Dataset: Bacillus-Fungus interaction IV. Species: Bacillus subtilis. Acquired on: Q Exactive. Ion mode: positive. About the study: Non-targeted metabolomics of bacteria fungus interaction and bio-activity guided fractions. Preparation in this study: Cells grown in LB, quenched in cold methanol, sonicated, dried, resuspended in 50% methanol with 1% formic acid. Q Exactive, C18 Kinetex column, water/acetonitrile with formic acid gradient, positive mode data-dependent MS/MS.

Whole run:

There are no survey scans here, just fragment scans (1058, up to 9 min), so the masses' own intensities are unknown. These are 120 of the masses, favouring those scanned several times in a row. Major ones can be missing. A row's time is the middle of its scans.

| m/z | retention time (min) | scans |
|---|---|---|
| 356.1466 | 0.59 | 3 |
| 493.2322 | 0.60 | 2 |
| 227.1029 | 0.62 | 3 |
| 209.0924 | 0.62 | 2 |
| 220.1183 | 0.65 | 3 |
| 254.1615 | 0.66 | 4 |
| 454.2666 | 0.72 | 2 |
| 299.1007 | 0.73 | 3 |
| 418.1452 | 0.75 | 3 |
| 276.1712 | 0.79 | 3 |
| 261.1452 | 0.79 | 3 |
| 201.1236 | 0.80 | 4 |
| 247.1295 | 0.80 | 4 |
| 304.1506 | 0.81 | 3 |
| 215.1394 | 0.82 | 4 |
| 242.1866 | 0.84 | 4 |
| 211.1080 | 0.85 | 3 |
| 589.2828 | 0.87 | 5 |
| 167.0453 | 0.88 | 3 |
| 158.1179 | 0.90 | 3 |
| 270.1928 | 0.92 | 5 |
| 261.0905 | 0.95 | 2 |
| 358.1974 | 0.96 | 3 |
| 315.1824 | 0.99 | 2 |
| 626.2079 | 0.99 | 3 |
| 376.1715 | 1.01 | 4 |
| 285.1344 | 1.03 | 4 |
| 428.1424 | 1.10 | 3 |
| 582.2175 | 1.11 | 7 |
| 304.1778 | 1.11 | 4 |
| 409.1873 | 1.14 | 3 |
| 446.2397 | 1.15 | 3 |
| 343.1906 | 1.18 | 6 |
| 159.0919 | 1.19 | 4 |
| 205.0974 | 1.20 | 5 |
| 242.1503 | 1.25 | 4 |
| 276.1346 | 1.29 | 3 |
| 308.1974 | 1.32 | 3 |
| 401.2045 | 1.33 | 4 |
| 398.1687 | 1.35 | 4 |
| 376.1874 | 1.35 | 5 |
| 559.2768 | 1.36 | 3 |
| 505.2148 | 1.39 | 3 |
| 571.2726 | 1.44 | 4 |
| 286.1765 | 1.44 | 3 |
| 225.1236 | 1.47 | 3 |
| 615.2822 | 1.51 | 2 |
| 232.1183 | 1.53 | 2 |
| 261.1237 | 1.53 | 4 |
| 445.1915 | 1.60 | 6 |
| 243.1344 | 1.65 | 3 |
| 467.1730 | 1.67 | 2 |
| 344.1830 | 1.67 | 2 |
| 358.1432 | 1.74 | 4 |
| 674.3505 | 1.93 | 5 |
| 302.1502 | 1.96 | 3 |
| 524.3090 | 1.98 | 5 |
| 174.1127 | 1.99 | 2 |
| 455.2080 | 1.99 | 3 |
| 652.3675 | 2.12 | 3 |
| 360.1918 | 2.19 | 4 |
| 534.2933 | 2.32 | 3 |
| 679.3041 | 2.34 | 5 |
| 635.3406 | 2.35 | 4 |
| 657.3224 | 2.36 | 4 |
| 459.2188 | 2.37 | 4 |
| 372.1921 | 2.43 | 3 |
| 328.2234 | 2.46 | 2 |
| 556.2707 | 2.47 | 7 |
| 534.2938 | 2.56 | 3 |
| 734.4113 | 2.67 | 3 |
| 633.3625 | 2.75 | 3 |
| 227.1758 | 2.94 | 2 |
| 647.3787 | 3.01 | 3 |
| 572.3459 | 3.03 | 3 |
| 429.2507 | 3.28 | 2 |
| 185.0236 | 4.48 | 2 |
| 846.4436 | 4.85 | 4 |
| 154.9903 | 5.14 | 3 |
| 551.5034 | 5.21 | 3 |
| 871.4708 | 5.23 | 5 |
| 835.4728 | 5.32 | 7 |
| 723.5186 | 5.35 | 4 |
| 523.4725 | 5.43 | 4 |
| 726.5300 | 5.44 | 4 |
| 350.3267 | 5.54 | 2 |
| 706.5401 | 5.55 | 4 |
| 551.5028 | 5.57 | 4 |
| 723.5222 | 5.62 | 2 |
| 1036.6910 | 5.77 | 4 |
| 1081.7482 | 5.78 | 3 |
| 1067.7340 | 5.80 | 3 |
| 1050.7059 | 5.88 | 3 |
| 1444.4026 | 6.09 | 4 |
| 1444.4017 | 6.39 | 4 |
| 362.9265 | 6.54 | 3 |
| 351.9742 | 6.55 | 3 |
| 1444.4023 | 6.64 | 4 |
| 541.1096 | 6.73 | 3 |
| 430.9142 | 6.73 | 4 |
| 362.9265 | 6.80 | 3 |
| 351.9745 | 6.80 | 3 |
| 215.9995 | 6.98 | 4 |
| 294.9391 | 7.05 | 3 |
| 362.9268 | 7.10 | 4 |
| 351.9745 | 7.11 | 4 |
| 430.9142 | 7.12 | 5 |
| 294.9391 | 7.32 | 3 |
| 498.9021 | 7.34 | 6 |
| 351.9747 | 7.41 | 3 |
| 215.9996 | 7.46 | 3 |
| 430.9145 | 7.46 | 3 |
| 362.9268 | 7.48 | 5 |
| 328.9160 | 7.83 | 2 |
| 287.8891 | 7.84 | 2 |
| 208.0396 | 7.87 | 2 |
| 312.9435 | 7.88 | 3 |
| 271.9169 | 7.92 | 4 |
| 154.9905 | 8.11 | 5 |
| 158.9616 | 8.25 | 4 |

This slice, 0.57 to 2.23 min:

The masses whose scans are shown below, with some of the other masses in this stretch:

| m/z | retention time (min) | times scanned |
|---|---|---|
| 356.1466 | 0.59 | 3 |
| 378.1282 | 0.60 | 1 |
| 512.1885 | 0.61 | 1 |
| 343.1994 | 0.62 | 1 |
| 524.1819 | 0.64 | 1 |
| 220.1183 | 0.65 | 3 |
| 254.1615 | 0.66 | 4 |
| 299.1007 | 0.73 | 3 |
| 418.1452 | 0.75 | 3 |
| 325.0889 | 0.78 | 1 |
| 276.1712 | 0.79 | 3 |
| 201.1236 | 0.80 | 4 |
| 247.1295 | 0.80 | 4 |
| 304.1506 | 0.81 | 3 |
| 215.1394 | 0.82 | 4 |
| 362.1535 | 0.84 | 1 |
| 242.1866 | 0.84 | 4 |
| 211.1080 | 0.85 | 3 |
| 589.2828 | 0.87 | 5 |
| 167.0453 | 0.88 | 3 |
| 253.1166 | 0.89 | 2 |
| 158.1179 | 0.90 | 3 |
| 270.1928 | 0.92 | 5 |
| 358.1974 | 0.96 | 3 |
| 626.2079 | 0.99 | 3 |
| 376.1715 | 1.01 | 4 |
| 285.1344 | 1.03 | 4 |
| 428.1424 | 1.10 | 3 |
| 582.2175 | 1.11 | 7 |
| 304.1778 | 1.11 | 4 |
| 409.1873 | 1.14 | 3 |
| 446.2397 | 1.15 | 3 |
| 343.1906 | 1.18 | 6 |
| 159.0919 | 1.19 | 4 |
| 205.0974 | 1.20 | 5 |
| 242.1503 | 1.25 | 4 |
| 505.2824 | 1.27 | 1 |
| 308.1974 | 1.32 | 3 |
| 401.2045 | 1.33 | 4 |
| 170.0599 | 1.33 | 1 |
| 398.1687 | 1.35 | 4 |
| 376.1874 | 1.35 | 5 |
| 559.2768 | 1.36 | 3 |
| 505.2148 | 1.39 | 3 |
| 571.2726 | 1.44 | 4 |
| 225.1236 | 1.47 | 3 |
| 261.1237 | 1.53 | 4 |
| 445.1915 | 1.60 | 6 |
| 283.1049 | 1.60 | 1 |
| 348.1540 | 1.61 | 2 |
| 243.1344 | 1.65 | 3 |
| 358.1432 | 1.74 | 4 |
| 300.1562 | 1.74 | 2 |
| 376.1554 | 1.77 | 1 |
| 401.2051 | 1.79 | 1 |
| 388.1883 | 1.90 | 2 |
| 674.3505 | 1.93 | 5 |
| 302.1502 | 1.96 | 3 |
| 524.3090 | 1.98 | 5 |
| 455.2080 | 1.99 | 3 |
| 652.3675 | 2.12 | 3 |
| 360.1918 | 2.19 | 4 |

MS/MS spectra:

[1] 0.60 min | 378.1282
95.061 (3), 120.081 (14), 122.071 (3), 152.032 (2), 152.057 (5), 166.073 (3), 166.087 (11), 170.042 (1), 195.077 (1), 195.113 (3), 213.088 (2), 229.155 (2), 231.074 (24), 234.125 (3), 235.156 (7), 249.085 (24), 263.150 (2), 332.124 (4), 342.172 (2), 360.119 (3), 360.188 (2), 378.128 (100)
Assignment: Ion C15H21N3NaO7+, likely [M+Na]+ of C15H21N3O7; structure open. This ion alone may not settle the call.
Peak assignments:
95.061 C5H7N2+
120.081 C8H10N+
122.071 C6H8N3+
152.032 C5H7NNaO3+
166.087 C9H12NO2+
170.042 C5H9NNaO4+
195.077 C9H11N2O3+
195.113 C10H15N2O2+
231.074 C10H12N2NaO3+
234.125 C12H16N3O2+
235.156 C14H21NO2+•
249.085 C10H14N2NaO4+
332.124 C14H19N3NaO5+ (loss of CH2O2)
378.128 precursor

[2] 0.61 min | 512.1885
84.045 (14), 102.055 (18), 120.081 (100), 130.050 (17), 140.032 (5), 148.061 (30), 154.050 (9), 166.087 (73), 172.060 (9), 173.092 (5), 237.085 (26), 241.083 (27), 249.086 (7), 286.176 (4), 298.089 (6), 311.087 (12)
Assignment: Low-mass fragments fit 173.092 C7H13N2O3+, 154.050 C7H8NO3+, 130.050 C5H8NO3+, 120.081 C8H10N+, 102.055 C4H8NO2+, 84.045 C4H6NO+. Candidate ion formulas, none certain: C22H30N3O11+, score 0.09.

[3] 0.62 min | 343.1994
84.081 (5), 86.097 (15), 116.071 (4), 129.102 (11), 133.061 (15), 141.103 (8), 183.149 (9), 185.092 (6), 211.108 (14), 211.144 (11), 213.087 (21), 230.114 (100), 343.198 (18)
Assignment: [M+H]+ of C15H26N4O5; a weak lead is Ile-Pro-Asn, CCC(C)C(N)C(=O)N1CCCC1C(=O)NC(CC(N)=O)C(=O)O or something close to it.
Peak assignments:
84.081 C5H10N+
86.097 C5H12N+
116.071 C5H10NO2+
129.102 C6H13N2O+
133.061 C4H9N2O3+
141.103 C7H13N2O+
183.149 C10H19N2O+
185.092 C8H13N2O3+
211.108 C10H15N2O3+
211.144 C11H19N2O2+
213.087 C9H13N2O4+
230.114 C9H16N3O4+
343.198 precursor
Chance of each structure for C15H26N4O5 [M+H]+:
6% Ile-Pro-Asn, CCC(C)C(N)C(=O)N1CCCC1C(=O)NC(CC(N)=O)C(=O)O
4% Leu-Pro-Asn, CC(C)CC(N)C(=O)N1CCCC1C(=O)NC(CC(N)=O)C(=O)O
90% other

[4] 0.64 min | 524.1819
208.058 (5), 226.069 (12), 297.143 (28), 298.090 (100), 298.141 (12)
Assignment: Not annotated.

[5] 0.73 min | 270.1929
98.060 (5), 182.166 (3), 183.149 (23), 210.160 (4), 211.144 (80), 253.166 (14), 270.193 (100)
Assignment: [M+H]+ of C12H23N5O2; a weak lead is cyclo(L-Leu-Arg), CC(C)CC1NC(=O)C(CCCNC(=N)N)NC1=O or something close to it. Class: Carboxylic acids and derivatives.
Peak assignments:
98.060 C5H8NO+
182.166 C10H20N3+ (loss of C2H4N2O2)
183.149 C10H19N2O+ (loss of C2H5N3O)
210.160 C11H20N3O+ (loss of CH4N2O)
211.144 C11H19N2O2+ (loss of CH5N3)
253.166 C12H21N4O2+ (loss of NH3)
270.193 precursor
Chance of each structure for C12H23N5O2 [M+H]+:
36% cyclo(L-Leu-Arg), CC(C)CC1NC(=O)C(CCCNC(=N)N)NC1=O
8% CCC(C)C1NC(=O)C(CCCNC(=N)N)NC1=O (in silico)
56% other

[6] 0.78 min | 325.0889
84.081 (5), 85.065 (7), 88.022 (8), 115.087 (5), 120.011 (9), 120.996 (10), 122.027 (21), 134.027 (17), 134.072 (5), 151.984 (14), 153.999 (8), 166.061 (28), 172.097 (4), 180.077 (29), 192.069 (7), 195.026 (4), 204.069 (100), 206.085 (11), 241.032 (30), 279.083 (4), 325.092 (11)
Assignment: Low-mass fragments fit 115.087 C5H11N2O+, 85.065 C5H9O+. Candidate ion formulas, none certain: C11H21N2O5S2+, score 0.32.

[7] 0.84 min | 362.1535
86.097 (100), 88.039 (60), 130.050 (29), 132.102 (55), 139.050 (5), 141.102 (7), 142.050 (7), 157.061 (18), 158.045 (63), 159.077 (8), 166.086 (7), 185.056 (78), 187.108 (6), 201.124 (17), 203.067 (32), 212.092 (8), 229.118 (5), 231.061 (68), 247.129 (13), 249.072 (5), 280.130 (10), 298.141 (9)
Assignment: Low-mass fragments fit 159.077 C6H11N2O3+, 157.061 C6H9N2O3+, 142.050 C6H8NO3+, 139.050 C6H7N2O2+, 132.102 C6H14NO2+, 130.050 C5H8NO3+, 88.039 C3H6NO2+, 86.097 C5H12N+. Candidate ion formulas, none certain: C12H25N3NaO8+, score 0.32.

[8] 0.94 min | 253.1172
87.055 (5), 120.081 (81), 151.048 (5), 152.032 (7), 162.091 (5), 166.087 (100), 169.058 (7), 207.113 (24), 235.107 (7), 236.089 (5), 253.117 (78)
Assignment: Low-mass fragments fit 120.081 C8H10N+, 87.055 C3H7N2O+.

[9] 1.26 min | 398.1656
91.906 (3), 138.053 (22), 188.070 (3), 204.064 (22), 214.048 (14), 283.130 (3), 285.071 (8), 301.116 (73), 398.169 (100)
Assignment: No annotation.

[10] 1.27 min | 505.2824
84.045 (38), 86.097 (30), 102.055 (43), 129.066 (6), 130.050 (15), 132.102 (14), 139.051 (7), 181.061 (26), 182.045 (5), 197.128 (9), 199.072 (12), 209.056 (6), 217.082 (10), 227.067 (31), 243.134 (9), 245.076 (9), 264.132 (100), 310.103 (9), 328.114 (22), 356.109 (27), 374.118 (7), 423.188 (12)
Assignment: Low-mass fragments fit 139.051 C6H7N2O2+, 132.102 C6H14NO2+, 130.050 C5H8NO3+, 129.066 C5H9N2O2+, 102.055 C4H8NO2+, 86.097 C5H12N+, 84.045 C4H6NO+.

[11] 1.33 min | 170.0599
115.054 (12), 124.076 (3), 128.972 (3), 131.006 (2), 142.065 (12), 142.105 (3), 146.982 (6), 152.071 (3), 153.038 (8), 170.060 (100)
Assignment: Composition C11H8NO+; not identified further.

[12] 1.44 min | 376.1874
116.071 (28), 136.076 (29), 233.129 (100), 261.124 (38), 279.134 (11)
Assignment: Likely Pro-Tyr-Pro, O=C(NC(Cc1ccc(O)cc1)C(=O)N1CCCC1C(=O)O)C1CCCN1 or a close isomer (C19H25N3O5, [M+H]+).
Peak assignments:
116.071 C5H10NO2+
136.076 C8H10NO+
233.129 C13H17N2O2+
261.124 C14H17N2O3+
279.134 C14H19N2O4+ (loss of C5H7NO)

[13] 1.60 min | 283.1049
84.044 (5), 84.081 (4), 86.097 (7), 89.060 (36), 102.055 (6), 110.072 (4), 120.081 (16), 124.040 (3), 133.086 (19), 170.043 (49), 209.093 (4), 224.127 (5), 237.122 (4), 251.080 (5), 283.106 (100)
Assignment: Ion C14H16N2NaO3+, likely [M+Na]+ of C14H16N2O3; structure open. This scan alone may not settle the call.
Peak assignments:
84.044 C4H6NO+
84.081 C5H10N+
86.097 C5H12N+
102.055 C4H8NO2+
120.081 C8H10N+
124.040 C6H6NO2+
251.080 C13H12N2NaO2+ (loss of CH4O)
283.106 precursor
Chance of each structure for C14H16N2O3 [M+Na]+:
25% cyclo(tyrosyl-prolyl), O=C1NC(Cc2ccc(O)cc2)C(=O)N2CCCC12
8% cyclo(Phe-4-Hyp), O=C1C(Cc2ccccc2)N=C(O)C2CC(O)CN12
67% other

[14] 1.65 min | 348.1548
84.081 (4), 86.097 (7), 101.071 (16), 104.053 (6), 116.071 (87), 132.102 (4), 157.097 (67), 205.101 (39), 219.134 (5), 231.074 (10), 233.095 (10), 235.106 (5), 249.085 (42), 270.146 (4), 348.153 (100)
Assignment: Low-mass fragments fit 157.097 C7H13N2O2+, 116.071 C5H10NO2+, 101.071 C4H9N2O+, 86.097 C5H12N+.

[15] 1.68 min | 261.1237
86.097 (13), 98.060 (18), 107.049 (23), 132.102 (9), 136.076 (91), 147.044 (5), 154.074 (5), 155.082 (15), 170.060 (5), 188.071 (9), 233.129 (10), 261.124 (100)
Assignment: Appears at about the same time as scan 13, and together they fit one molecule, C14H16N2O3, as [M+Na]+ there and [M+H]+ here. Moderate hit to cyclo(tyrosyl-prolyl), O=C1C(Cc2ccc(O)cc2)N=C(O)C2CCCN12; C14H16N2O3 as [M+H]+. The formula is firmer than the structure. Class: Organic acids and derivatives > Carboxylic acids and derivatives.
Peak assignments:
98.060 C5H8NO+
107.049 C7H7O+
136.076 C8H10NO+
147.044 C9H7O2+
155.082 C7H11N2O2+
233.129 C13H17N2O2+ (loss of CO)
261.124 precursor

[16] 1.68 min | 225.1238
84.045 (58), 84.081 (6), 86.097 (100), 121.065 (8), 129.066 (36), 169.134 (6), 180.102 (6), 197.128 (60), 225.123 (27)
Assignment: Composition C11H17N2O3+; not identified further. Class: Carboxylic acids and derivatives.
Peak assignments:
84.045 C4H6NO+
84.081 C5H10N+
86.097 C5H12N+
121.065 C8H9O+
129.066 C5H9N2O2+ (loss of C6H8O)
169.134 C9H17N2O+ (loss of C2O2)
180.102 C10H14NO2+ (loss of CH3NO)
197.128 C10H17N2O2+ (loss of CO)
225.123 precursor

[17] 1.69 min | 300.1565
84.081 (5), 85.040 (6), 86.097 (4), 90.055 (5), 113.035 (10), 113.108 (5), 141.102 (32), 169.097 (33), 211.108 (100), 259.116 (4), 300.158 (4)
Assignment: Ion C13H22N3O5+, likely [M+H]+ of C13H21N3O5; structure open. Class: Carboxylic acids and derivatives.
Peak assignments:
84.081 C5H10N+
85.040 C3H5N2O+
86.097 C5H12N+
90.055 C3H8NO2+
113.035 C4H5N2O2+
113.108 C6H13N2+
141.102 C7H13N2O+
169.097 C8H13N2O2+
211.108 C10H15N2O3+ (loss of C3H7NO2)
300.158 precursor

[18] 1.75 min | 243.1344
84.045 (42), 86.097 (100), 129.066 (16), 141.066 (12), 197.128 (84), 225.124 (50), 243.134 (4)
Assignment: Composition C11H19N2O4+; not identified further. Class: Carboxylic acids and derivatives.
Peak assignments:
84.045 C4H6NO+
86.097 C5H12N+
129.066 C5H9N2O2+
141.066 C6H9N2O2+
197.128 C10H17N2O2+ (loss of CH2O2)
225.124 C11H17N2O3+ (loss of H2O)
243.134 precursor

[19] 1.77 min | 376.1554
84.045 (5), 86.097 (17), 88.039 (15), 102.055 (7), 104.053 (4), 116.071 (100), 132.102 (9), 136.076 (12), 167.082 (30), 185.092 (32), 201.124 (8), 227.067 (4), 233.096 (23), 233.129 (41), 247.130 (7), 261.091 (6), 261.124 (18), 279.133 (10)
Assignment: Ion C15H26N3O6S+, likely [M+H]+ of C15H25N3O6S; structure open. This scan alone may not settle the call.
Peak assignments:
84.045 C4H6NO+
86.097 C5H12N+
88.039 C3H6NO2+
102.055 C4H8NO2+
104.053 C4H10NS+
116.071 C5H10NO2+
132.102 C6H14NO2+
136.076 C8H10NO+
167.082 C8H11N2O2+
185.092 C8H13N2O3+
201.124 C9H17N2O3+
227.067 C9H11N2O5+
233.096 C9H17N2O3S+
233.129 C13H17N2O2+
247.130 C10H19N2O5+
261.091 C10H17N2O4S+
261.124 C14H17N2O3+
Chance of each structure for C15H25N3O6S [M+H]+:
41% Glu-Met-Pro, CSCCC(NC(=O)C(N)CCC(=O)O)C(=O)N1CCCC1C(=O)O
59% other

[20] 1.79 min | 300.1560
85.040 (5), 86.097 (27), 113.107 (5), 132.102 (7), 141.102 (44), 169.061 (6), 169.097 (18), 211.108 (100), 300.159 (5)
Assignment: Ion C13H22N3O5+, likely [M+H]+ of C13H21N3O5; structure open. Class: Carboxylic acids and derivatives.
Peak assignments:
85.040 C3H5N2O+
86.097 C5H12N+
113.107 C6H13N2+
132.102 C6H14NO2+
141.102 C7H13N2O+
169.061 C7H9N2O3+
169.097 C8H13N2O2+
211.108 C10H15N2O3+ (loss of C3H7NO2)

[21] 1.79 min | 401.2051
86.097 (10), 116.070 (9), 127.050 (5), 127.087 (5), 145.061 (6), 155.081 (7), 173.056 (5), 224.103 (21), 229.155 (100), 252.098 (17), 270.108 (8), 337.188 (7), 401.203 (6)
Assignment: Ion C17H29N4O7+, likely [M+H]+ of C17H28N4O7; structure open. Class: Polypeptides.
Peak assignments:
86.097 C5H12N+
116.070 C5H10NO2+
127.050 C5H7N2O2+
127.087 C6H11N2O+
145.061 C5H9N2O3+
155.081 C7H11N2O2+
173.056 C6H9N2O4+
224.103 C10H14N3O3+
229.155 C11H21N2O3+
252.098 C11H14N3O4+
270.108 C11H16N3O5+
337.188 C16H25N4O4+ (loss of CH2O2 + H2O)
401.203 precursor
Chance of each structure for C17H28N4O7 [M+H]+:
7% CCC(C)C(NC(=O)C1CCCN1C(=O)CNC(=O)C(N)CC(=O)O)C(=O)O (in silico)
3% CC(C)CC(NC(=O)C1CCCN1C(=O)CNC(=O)C(N)CC(=O)O)C(=O)O (in silico)
90% other

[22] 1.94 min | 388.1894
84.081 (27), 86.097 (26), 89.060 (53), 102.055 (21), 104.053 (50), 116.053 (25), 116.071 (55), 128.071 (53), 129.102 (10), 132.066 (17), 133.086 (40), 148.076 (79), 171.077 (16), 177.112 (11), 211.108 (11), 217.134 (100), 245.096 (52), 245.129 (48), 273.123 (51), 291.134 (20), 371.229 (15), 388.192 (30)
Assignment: Ion formula probably C20H26N3O5+. This scan alone may not settle the call.
Peak assignments:
84.081 C5H10N+
86.097 C5H12N+
102.055 C4H8NO2+
116.071 C5H10NO2+
128.071 C6H10NO2+
129.102 C6H13N2O+
132.066 C5H10NO3+
148.076 C9H10NO+
171.077 C7H11N2O3+
211.108 C10H15N2O3+
217.134 C13H17N2O+
245.096 C18H13O+
245.129 C14H17N2O2+
273.123 C15H17N2O3+
291.134 C15H19N2O4+ (loss of C5H7NO)
388.192 precursor

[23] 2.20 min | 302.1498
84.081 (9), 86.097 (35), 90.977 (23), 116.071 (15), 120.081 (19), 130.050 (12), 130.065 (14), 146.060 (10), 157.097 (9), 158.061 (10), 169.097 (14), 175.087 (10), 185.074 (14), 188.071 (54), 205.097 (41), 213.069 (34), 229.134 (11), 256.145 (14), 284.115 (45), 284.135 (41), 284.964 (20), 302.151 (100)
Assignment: Ion C16H20N3O3+, likely [M+H]+ of C16H19N3O3; structure open. Class: Carboxylic acids and derivatives.
Peak assignments:
84.081 C5H10N+
86.097 C5H12N+
116.071 C5H10NO2+
120.081 C8H10N+
130.050 C5H8NO3+
130.065 C9H8N+
146.060 C9H8NO+
157.097 C7H13N2O2+
158.061 C10H8NO+
169.097 C8H13N2O2+
175.087 C10H11N2O+
188.071 C11H10NO2+
205.097 C11H13N2O2+ (loss of C5H7NO)
229.134 C14H17N2O+ (loss of C2H3NO2)
256.145 C15H18N3O+ (loss of CH2O2)
284.115 C16H16N2O3+•
302.151 precursor
Chance of each structure for C16H19N3O3 [M+H]+:
49% prolyltryptophan, O=C(O)C(Cc1c[nH]c2ccccc12)NC(=O)C1CCCN1
51% other

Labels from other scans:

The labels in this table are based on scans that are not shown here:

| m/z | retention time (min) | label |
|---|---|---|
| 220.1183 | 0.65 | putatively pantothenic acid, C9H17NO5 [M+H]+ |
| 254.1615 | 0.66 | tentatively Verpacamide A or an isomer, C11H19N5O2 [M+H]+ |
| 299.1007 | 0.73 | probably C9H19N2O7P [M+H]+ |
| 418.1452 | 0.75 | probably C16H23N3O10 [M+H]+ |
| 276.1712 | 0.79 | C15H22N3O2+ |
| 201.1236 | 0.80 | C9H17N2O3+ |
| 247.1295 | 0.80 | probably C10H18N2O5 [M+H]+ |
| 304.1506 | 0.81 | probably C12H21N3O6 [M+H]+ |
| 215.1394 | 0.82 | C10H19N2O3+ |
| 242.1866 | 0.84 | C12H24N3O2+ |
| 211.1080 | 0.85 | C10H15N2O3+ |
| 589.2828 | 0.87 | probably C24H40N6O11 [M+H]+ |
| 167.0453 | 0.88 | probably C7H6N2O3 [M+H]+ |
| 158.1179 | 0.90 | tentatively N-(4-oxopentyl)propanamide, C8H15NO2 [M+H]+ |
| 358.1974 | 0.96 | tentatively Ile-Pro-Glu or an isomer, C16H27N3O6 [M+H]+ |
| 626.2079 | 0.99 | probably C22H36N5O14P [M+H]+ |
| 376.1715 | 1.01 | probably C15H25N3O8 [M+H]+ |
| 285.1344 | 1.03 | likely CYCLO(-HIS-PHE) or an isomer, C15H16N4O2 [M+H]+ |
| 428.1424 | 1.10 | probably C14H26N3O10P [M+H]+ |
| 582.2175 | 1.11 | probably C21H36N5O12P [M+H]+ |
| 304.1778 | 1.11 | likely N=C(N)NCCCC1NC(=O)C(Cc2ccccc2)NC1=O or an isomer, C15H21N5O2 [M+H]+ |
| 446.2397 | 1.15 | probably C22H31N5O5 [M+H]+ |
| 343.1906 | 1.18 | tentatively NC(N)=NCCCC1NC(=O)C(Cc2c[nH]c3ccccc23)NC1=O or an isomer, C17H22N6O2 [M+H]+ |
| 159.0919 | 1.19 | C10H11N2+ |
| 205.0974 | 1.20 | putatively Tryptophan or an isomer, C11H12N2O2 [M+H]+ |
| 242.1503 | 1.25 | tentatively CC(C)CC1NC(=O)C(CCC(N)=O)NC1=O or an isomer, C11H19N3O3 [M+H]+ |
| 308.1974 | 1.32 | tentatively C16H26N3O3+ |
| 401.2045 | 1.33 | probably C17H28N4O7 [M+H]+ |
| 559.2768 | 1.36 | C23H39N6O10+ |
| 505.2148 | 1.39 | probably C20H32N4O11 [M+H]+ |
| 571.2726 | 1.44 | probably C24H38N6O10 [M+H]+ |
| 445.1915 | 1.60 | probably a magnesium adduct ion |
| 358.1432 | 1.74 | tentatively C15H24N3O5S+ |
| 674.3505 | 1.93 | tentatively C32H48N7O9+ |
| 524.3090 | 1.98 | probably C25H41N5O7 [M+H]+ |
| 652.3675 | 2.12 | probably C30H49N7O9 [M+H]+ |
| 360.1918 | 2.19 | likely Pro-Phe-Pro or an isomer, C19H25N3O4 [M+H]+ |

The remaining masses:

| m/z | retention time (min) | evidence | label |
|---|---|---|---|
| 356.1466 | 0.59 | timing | probably [M+H]+ of the molecule that gives 378.1282 (C15H21N3O7) |
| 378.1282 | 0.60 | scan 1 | probably C15H21N3O7 [M+Na]+ |
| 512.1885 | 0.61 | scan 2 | unlabelled |
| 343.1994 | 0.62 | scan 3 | tentatively Ile-Pro-Asn or an isomer, C15H26N4O5 [M+H]+ |
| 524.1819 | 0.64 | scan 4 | unlabelled |
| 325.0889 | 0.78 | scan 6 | unlabelled |
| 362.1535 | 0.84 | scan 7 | unlabelled |
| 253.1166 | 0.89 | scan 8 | unlabelled |
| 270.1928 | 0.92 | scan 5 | tentatively cyclo(L-Leu-Arg) or an isomer, C12H23N5O2 [M+H]+ |
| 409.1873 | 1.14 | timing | probably [2M+H]+ of the molecule that gives 205.0974 (putatively Tryptophan or an isomer) |
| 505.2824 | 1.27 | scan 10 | unlabelled |
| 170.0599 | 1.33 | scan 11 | probably C11H8NO+ |
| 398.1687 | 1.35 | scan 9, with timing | probably [M+Na]+ of the molecule that gives 376.1874 (likely Pro-Tyr-Pro or an isomer) |
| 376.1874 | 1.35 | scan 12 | likely Pro-Tyr-Pro or an isomer, C19H25N3O5 [M+H]+ |
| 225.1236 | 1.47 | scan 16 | C11H17N2O3+ |
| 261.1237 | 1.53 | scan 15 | tentatively cyclo(tyrosyl-prolyl) or an isomer, C14H16N2O3 [M+H]+ |
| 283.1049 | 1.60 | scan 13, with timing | probably [M+Na]+ of the molecule that gives 261.1237 (tentatively cyclo(tyrosyl-prolyl) or an isomer) |
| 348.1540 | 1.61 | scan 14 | unlabelled |
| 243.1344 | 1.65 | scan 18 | C11H19N2O4+ |
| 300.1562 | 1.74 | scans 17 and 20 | probably C13H21N3O5 [M+H]+ |
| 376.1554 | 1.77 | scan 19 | probably C15H25N3O6S [M+H]+ |
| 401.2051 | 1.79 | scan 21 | probably C17H28N4O7 [M+H]+ |
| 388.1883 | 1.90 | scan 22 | tentatively C20H26N3O5+ |
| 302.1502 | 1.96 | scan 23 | probably C16H19N3O3 [M+H]+ |
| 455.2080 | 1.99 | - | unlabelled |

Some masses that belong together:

- At 0.60 min, 2 masses probably come from one molecule, C15H21N3O7: 378.1282 [M+Na]+ and 356.1466 [M+H]+.
- At 1.20 min, 2 masses probably come from one molecule, putatively Tryptophan or an isomer (C11H12N2O2): 205.0974 [M+H]+ and 409.1873 [2M+H]+.
- At 1.35 min, 2 masses probably come from one molecule, likely Pro-Tyr-Pro or an isomer (C19H25N3O5): 376.1874 [M+H]+ and 398.1687 [M+Na]+.
- At 1.53 min, 2 masses probably come from one molecule, tentatively cyclo(tyrosyl-prolyl) or an isomer (C14H16N2O3): 261.1237 [M+H]+ and 283.1049 [M+Na]+.